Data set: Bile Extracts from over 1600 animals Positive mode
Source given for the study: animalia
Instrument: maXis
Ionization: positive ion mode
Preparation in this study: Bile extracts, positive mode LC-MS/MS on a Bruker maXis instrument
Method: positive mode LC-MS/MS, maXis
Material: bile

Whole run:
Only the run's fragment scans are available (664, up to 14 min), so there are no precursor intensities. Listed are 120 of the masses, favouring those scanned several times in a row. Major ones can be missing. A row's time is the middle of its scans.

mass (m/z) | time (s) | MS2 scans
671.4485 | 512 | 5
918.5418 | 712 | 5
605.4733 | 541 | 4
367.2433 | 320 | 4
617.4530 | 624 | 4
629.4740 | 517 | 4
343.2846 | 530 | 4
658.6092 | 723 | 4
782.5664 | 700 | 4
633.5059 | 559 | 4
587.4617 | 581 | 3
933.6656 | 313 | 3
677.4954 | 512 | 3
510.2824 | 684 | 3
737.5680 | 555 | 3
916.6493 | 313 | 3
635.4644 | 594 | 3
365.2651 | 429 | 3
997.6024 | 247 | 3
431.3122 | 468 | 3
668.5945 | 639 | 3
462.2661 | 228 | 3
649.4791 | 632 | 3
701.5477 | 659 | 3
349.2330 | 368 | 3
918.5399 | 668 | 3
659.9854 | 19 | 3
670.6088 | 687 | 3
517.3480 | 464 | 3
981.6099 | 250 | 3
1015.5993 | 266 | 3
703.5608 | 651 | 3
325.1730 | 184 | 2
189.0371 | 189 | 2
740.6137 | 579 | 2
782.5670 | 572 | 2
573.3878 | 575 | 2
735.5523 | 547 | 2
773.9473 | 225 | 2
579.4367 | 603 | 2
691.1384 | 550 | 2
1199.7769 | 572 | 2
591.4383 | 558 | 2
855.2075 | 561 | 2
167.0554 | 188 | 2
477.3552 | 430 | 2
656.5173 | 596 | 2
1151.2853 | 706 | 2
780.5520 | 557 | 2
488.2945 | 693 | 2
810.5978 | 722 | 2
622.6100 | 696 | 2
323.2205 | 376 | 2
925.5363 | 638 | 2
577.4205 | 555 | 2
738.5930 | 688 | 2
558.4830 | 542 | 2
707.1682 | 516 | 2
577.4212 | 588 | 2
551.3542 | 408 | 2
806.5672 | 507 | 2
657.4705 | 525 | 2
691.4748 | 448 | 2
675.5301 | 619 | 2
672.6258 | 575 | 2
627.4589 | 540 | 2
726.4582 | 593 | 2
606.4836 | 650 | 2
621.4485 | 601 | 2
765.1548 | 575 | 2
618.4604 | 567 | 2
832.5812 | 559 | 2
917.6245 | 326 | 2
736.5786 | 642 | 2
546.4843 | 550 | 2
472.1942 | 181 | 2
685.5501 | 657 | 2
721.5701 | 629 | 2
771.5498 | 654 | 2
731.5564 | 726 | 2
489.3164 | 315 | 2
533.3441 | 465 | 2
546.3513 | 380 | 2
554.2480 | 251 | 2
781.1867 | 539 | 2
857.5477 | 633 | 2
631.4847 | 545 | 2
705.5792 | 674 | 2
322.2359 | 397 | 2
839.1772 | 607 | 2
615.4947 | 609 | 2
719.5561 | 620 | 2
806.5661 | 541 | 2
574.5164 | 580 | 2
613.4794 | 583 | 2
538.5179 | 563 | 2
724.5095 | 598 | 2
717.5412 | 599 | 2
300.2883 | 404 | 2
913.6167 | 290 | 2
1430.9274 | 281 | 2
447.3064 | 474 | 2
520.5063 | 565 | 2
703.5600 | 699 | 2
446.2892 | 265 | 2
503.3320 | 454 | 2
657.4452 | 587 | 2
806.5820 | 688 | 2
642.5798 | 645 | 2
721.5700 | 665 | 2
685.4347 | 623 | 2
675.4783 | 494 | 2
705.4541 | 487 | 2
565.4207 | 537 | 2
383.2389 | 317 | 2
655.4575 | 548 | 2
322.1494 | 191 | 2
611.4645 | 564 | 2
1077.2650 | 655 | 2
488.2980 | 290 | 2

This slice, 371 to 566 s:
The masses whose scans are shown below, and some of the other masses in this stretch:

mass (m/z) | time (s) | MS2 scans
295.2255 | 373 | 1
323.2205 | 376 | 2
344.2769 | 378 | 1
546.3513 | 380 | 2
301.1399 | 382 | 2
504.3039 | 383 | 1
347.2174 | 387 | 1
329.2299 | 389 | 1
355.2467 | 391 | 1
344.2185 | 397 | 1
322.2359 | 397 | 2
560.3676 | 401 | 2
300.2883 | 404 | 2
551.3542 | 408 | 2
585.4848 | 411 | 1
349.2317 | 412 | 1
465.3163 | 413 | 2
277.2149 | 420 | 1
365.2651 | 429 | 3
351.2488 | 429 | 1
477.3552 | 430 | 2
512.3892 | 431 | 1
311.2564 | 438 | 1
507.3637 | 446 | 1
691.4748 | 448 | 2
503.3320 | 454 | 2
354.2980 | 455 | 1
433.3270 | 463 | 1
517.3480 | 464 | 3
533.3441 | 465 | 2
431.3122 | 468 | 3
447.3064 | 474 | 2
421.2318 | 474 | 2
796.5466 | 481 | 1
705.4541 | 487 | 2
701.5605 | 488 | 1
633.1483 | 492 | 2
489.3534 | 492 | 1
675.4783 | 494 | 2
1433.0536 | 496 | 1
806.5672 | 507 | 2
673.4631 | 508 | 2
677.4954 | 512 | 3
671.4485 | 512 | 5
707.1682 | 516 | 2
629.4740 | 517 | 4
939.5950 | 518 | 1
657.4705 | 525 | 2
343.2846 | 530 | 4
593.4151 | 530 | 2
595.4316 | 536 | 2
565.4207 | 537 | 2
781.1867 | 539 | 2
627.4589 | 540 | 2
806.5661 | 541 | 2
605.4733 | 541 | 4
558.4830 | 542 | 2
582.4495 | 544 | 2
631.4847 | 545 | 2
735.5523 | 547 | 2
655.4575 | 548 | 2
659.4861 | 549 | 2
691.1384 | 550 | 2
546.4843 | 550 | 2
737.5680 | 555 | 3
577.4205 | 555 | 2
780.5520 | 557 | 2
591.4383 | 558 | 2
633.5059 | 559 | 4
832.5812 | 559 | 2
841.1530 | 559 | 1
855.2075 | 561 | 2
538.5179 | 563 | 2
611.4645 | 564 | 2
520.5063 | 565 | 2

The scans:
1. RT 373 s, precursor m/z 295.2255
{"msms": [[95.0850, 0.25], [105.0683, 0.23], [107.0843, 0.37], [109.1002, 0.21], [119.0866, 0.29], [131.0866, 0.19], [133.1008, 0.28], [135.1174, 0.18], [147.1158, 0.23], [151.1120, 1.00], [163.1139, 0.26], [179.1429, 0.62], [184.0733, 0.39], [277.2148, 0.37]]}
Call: Mass differences fit H2O to 277.2148. Small ions: 151.1120 C10H15O+, 147.1158 C11H15+, 135.1174 C10H15+, 133.1008 C10H13+, 95.0850 C7H11+.

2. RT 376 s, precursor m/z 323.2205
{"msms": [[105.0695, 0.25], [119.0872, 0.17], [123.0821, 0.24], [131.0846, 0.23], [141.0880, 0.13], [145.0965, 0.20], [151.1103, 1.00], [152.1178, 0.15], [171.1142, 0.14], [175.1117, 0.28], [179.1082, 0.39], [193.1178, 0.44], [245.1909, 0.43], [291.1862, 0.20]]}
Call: Small ions: 131.0846 C10H11+, 105.0695 C8H9+.

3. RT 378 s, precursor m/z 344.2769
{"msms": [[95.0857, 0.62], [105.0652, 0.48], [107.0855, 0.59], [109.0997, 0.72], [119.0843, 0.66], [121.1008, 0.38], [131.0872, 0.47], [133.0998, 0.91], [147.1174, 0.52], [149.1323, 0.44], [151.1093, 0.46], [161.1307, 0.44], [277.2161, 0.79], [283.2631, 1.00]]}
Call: Best ion formula, uncertain: C19H38NO4+. This scan alone may not settle the call.
Peaks:
- 95.0857 C7H11+
- 107.0855 C8H11+
- 109.0997 C8H13+
- 119.0843 C9H11+
- 121.1008 C9H13+
- 133.0998 C10H13+
- 147.1174 C11H15+
- 149.1323 C11H17+
- 161.1307 C12H17+
- 277.2161 C18H29O2+
- 283.2631 C18H35O2+

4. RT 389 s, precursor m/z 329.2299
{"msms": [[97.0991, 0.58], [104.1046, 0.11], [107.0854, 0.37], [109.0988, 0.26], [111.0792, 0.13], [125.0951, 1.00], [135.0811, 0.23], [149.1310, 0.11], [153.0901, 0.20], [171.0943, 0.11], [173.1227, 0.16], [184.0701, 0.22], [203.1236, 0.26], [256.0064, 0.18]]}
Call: Best ion formula, uncertain: C18H33O5+.
Peaks:
- 107.0854 C8H11+
- 111.0792 C7H11O+
- 125.0951 C8H13O+
- 135.0811 C9H11O+
- 149.1310 C11H17+
- 153.0901 C9H13O2+

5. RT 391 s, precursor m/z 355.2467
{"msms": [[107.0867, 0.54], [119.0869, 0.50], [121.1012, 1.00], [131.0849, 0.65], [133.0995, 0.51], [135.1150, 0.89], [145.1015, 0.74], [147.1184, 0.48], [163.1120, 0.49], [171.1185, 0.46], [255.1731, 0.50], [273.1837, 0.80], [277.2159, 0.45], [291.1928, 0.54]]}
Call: Likely formula C20H34O5 ([M+H]+, ion C20H35O5+).
Peaks:
- 121.1012 C9H13+
- 131.0849 C10H11+
- 133.0995 C10H13+
- 145.1015 C11H13+
- 163.1120 C11H15O+
- 255.1731 C18H23O+
- 273.1837 C18H25O2+
- 277.2159 C18H29O2+
- 291.1928 C18H27O3+

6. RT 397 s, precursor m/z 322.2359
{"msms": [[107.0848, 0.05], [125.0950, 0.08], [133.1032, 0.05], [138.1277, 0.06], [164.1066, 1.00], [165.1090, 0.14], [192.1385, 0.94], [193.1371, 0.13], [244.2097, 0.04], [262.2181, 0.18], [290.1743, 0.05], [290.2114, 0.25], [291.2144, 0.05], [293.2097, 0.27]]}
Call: The ion is C19H32NO3+.
Peaks:
- 107.0848 C8H11+
- 125.0950 C8H13O+
- 138.1277 C9H16N+
- 164.1066 C10H14NO+
- 192.1385 C12H18NO+
- 290.2114 C18H28NO2+
- 293.2097 C18H29O3+

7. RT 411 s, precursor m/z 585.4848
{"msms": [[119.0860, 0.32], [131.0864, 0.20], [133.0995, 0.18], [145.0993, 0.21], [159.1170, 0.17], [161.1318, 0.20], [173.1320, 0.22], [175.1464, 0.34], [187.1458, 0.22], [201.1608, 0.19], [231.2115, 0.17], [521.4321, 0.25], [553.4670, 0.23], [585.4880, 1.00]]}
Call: The ion is C38H65O4+.
Peaks:
- 119.0860 C9H11+
- 133.0995 C10H13+
- 159.1170 C12H15+
- 161.1318 C12H17+
- 173.1320 C13H17+
- 175.1464 C13H19+
- 231.2115 C17H27+
- 521.4321 C36H57O2+
- 585.4880 precursor

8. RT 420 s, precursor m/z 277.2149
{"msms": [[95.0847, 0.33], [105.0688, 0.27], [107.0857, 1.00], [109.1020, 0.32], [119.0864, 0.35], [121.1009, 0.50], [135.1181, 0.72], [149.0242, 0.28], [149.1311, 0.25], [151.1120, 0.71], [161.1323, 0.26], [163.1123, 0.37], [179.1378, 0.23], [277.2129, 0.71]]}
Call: The ion is C18H29O2+.
Peaks:
- 95.0847 C7H11+
- 105.0688 C8H9+
- 107.0857 C8H11+
- 109.1020 C8H13+
- 121.1009 C9H13+
- 149.1311 C11H17+
- 151.1120 C10H15O+
- 161.1323 C12H17+
- 163.1123 C11H15O+
- 277.2129 precursor

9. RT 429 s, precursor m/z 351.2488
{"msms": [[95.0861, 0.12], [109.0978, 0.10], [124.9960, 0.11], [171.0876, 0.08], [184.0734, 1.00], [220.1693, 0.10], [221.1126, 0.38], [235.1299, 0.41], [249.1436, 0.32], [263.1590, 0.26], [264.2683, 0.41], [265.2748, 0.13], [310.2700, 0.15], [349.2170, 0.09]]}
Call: Small ions: 95.0861 C7H11+.

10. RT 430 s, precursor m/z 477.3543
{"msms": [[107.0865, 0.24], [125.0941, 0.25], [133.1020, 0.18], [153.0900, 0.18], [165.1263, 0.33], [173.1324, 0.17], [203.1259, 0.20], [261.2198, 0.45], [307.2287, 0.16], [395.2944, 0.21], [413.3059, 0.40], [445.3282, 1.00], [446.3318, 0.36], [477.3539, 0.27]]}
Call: Best ion formula, uncertain: C29H49O5+.
Peaks:
- 153.0900 C9H13O2+
- 165.1263 C11H17O+
- 173.1324 C13H17+
- 203.1259 C10H19O4+
- 261.2198 C18H29O+
- 395.2944 C27H39O2+
- 413.3059 C27H41O3+
- 445.3282 C28H45O4+
- 477.3539 precursor

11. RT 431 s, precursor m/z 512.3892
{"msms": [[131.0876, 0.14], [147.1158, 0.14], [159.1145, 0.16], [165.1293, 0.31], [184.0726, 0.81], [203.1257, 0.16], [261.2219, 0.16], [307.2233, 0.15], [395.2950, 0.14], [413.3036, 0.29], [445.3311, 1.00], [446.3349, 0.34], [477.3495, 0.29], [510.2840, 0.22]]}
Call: Mass differences fit H2O + NH3 to 477.3495. Small ions: 147.1158 C11H15+.

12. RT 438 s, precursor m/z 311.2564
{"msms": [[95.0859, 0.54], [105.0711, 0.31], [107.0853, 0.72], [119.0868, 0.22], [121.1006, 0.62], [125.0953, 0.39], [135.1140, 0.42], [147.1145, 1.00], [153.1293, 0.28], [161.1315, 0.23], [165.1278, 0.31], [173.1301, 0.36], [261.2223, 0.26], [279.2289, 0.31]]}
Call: Best ion formula, uncertain: C19H35O3+.

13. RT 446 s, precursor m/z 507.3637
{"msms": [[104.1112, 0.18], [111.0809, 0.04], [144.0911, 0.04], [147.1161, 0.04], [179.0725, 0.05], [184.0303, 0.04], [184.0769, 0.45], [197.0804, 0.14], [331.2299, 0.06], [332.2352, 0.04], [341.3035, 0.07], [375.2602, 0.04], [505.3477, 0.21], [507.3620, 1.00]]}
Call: Small ions: 147.1161 C11H15+, 111.0809 C7H11O+.

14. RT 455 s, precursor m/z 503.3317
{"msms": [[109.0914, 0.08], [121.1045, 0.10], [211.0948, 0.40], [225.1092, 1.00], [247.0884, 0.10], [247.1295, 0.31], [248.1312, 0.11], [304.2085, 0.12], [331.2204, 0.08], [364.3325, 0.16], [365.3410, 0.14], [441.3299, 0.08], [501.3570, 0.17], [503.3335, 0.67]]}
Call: Best ion formula, uncertain: C28H48NaO6+.
Peaks:
- 225.1092 C10H18NaO4+
- 247.1295 C13H20NaO3+
- 365.3410 C24H45O2+
- 441.3299 C27H46NaO3+
- 503.3335 precursor

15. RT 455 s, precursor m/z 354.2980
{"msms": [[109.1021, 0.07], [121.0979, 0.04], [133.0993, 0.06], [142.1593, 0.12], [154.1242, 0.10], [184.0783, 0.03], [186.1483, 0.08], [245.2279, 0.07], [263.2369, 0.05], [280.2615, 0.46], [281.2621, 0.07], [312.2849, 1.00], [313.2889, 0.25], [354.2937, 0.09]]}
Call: Best ion formula, uncertain: C21H40NO3+. This scan alone may not settle the call. Much of the strong signal is not assigned to this ion.

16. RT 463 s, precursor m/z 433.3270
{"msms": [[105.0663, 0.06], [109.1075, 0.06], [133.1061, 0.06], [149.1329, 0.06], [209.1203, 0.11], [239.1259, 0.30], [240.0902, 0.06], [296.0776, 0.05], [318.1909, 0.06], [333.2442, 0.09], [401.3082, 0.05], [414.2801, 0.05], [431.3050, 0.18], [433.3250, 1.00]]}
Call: Small ions: 149.1329 C11H17+.

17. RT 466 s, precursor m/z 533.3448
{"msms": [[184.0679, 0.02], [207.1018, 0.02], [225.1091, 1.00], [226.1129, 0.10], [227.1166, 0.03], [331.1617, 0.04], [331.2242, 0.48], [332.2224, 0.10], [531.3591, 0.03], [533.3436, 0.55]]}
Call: Likely formula C29H50O7 ([M+Na]+, ion C29H50NaO7+).
Peaks:
- 225.1091 C10H18NaO4+
- 533.3436 precursor

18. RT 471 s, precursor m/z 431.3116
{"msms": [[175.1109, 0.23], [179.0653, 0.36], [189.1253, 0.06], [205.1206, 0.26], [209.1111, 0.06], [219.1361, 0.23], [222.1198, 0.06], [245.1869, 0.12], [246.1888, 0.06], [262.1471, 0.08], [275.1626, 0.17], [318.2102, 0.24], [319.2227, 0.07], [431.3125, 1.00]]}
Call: Best ion formula, uncertain: C27H43O4+. This spectrum alone may not be enough to confirm it.

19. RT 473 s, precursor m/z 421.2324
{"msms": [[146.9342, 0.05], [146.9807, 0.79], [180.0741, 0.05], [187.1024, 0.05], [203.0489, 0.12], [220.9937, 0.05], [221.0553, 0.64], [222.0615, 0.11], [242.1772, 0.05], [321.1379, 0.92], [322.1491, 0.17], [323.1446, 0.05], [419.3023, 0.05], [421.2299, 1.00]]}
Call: The ion is C18H39NaO7P+. Class: Organic phosphoric acids and derivatives.
Peaks:
- 146.9807 C2H5NaO4P+
- 421.2299 precursor

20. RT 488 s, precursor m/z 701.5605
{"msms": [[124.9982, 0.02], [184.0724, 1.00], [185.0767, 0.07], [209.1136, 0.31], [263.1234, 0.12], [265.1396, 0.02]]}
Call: Lipid: SM 34:2;O2 (C39H77N2O6P, [M+H]+).
Peaks:
- 184.0724 C5H15NO4P+

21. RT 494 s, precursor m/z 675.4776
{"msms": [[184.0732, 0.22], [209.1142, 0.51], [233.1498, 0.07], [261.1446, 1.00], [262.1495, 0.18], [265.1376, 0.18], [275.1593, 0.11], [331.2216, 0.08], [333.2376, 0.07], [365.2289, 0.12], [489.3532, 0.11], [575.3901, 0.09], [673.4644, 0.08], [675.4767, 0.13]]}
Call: Best ion formula, uncertain: C38H68NaO8+.
Peaks:
- 209.1142 C10H18NaO3+
- 233.1498 C13H22NaO2+
- 261.1446 C14H22NaO3+
- 275.1593 C15H24NaO3+
- 331.2216 C19H32NaO3+
- 333.2376 C19H34NaO3+
- 575.3901 C32H56NaO7+
- 675.4767 precursor

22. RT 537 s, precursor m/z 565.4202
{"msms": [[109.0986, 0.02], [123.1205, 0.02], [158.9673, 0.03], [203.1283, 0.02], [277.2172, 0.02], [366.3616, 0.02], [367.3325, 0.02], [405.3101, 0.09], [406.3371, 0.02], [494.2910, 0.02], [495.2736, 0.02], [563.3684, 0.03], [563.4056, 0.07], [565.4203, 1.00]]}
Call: Best ion formula, uncertain: C35H58NaO4+. This ion alone may not settle the call.
Peaks:
- 203.1283 C10H19O4+
- 277.2172 C18H29O2+
- 405.3101 C27H42NaO+
- 565.4203 precursor

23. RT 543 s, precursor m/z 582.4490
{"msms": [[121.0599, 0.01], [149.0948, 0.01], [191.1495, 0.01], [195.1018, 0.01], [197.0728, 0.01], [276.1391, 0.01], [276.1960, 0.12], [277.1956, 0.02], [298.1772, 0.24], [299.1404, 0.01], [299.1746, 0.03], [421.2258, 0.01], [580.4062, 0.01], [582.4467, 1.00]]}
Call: Likely formula C35H61NO4 ([M+Na]+, ion C35H61NNaO4+).
Peaks:
- 149.0948 C10H13O+
- 276.1960 C17H26NO2+
- 277.1956 C21H25+
- 582.4467 precursor

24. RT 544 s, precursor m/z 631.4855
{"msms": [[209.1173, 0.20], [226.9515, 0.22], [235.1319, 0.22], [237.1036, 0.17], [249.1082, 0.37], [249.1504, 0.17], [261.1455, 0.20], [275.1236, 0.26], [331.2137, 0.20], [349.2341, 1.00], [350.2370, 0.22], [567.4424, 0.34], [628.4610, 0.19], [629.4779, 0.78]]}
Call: Best ion formula, uncertain: C37H68NaO6+.
Peaks:
- 209.1173 C12H17O3+
- 235.1319 C14H19O3+
- 249.1082 C12H18NaO4+
- 261.1455 C14H22NaO3+
- 275.1236 C14H20NaO4+

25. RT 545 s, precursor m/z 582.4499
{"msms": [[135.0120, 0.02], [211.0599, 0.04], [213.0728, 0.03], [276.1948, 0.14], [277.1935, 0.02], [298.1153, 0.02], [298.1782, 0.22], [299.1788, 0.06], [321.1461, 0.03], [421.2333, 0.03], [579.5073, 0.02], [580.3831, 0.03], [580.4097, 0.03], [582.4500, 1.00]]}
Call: Likely formula C35H61NO4 ([M+Na]+, ion C35H61NNaO4+). This scan alone may not settle the call.
Peaks:
- 276.1948 C17H26NO2+
- 582.4500 precursor

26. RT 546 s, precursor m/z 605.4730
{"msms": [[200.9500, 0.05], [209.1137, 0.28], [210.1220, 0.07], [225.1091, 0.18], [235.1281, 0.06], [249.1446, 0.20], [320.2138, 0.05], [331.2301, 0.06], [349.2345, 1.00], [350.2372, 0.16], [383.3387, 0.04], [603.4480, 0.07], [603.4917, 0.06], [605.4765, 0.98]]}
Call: Best ion formula, uncertain: C35H66NaO6+.
Peaks:
- 209.1137 C10H18NaO3+
- 225.1091 C10H18NaO4+
- 235.1281 C12H20NaO3+
- 249.1446 C13H22NaO3+
- 349.2345 C19H34NaO4+
- 605.4765 precursor

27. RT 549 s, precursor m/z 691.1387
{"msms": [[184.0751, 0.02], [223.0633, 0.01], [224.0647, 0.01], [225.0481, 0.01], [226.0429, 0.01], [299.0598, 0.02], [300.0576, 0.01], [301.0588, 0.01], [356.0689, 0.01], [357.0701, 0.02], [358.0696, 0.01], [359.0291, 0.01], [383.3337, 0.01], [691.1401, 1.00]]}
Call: Likely inorganic or metal-containing ion. This scan alone may not settle the call.

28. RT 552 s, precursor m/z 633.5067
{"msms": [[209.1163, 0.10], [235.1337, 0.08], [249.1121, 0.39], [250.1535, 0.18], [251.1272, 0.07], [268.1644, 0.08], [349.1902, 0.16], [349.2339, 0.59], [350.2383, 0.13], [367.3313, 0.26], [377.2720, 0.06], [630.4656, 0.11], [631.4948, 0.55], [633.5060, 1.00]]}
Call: Best ion formula, uncertain: C39H69O6+. This scan alone may not settle the call.

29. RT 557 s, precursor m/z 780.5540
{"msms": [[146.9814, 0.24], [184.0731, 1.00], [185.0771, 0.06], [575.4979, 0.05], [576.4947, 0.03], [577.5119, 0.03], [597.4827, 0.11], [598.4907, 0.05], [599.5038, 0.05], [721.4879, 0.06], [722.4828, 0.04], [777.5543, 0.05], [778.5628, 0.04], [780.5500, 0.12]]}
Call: Best ion formula, uncertain: C42H80NNaO8P+.
Peaks:
- 146.9814 C2H5NaO4P+
- 599.5038 C39H67O4+
- 780.5500 precursor

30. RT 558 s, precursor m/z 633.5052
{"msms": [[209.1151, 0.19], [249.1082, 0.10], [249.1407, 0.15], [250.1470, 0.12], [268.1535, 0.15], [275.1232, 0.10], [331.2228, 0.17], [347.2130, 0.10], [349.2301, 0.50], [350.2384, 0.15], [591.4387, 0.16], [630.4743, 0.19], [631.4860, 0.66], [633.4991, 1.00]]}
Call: The ion is C37H70NaO6+. This scan alone may not settle the call.

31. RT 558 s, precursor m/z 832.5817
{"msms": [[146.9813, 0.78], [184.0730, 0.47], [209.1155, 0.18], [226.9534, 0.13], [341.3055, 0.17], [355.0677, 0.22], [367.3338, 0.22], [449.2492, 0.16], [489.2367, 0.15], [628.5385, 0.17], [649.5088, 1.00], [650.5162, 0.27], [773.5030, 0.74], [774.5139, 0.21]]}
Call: Likely the lipid PC 40:7 (C48H82NO8P, [M+H]+).
Peaks:
- 184.0730 C5H15NO4P+
- 209.1155 C12H17O3+
- 341.3055 C21H41O3+
- 367.3338 C27H43+
- 489.2367 C27H38O6P+
- 773.5030 C45H74O8P+
- 774.5139 C45H75O8P+•

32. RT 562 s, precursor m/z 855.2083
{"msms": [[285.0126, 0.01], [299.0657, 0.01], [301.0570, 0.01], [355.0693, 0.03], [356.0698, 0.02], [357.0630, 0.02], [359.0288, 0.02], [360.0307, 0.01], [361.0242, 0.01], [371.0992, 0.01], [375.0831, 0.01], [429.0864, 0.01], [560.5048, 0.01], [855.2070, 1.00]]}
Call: Best ion formula, uncertain: C42H40NaO18+. This scan alone may not settle the call.
Peaks:
- 299.0657 C18H12NaO3+
- 356.0698 C13H17NaO10+•
- 855.2070 precursor

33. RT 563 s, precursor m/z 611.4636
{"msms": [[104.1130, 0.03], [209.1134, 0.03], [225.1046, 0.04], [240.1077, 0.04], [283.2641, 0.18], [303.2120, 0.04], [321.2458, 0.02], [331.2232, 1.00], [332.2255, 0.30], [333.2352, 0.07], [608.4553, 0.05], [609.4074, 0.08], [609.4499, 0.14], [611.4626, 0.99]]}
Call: Best ion formula, uncertain: C37H64NaO5+.
Peaks:
- 283.2641 C18H35O2+
- 611.4626 precursor

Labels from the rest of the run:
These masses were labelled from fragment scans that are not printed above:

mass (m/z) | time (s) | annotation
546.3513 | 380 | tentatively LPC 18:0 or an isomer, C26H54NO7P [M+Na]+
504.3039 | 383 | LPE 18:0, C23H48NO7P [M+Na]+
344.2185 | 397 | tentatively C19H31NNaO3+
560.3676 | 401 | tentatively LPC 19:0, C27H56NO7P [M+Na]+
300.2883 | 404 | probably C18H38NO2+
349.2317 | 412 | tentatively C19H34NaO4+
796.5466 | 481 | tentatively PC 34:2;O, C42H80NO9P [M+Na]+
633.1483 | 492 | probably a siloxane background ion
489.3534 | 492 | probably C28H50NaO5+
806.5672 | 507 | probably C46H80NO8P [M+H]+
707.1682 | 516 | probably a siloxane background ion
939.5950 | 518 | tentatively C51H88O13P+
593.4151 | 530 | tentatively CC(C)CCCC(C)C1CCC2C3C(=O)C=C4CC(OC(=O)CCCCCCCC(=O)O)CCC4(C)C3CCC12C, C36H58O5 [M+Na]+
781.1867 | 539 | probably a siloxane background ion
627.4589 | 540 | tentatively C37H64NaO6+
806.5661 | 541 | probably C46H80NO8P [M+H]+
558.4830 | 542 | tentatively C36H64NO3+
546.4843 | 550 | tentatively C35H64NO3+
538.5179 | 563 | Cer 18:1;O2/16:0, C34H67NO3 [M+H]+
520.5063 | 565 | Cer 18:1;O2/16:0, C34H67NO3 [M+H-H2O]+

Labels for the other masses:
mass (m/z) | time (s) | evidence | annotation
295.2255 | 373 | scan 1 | no label
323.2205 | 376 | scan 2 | no label
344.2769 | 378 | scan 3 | tentatively C19H38NO4+
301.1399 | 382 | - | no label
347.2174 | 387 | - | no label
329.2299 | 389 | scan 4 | tentatively C18H33O5+
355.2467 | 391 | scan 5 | probably C20H34O5 [M+H]+
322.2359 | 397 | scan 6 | C19H32NO3+
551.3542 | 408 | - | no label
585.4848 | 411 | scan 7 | C38H65O4+
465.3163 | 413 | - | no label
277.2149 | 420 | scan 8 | C18H29O2+
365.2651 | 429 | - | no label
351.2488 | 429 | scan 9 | no label
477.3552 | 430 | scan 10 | tentatively C29H49O5+
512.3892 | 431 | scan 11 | no label
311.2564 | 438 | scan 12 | tentatively C19H35O3+
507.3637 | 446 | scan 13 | no label
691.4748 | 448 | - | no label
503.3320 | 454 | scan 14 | tentatively C28H48NaO6+
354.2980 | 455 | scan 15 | tentatively C21H40NO3+ (the spectrum may be mixed)
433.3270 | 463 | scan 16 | no label
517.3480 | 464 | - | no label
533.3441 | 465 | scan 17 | probably C29H50O7 [M+Na]+
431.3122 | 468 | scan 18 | tentatively C27H43O4+
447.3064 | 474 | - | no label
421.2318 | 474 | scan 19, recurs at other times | C18H39NaO7P+ (perhaps background, or a peak's tail)
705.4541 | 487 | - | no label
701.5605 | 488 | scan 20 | SM 34:2;O2, C39H77N2O6P [M+H]+
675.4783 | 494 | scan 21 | tentatively C38H68NaO8+
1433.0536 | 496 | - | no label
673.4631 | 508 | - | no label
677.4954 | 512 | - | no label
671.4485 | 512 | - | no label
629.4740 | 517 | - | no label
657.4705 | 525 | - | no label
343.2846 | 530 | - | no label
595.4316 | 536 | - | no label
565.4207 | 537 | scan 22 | tentatively C35H58NaO4+
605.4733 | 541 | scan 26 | tentatively C35H66NaO6+
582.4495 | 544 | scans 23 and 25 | probably C35H61NO4 [M+Na]+
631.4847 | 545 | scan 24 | tentatively C37H68NaO6+
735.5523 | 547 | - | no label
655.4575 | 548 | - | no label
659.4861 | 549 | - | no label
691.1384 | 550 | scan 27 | probably an inorganic or metal-containing ion
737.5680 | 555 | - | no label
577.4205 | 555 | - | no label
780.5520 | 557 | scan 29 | tentatively C42H80NNaO8P+
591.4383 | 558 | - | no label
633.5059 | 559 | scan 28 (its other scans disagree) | tentatively C39H69O6+
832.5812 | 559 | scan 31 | likely PC 40:7, C48H82NO8P [M+H]+
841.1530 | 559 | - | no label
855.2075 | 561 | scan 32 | tentatively C42H40NaO18+
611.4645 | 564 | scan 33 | tentatively C37H64NaO5+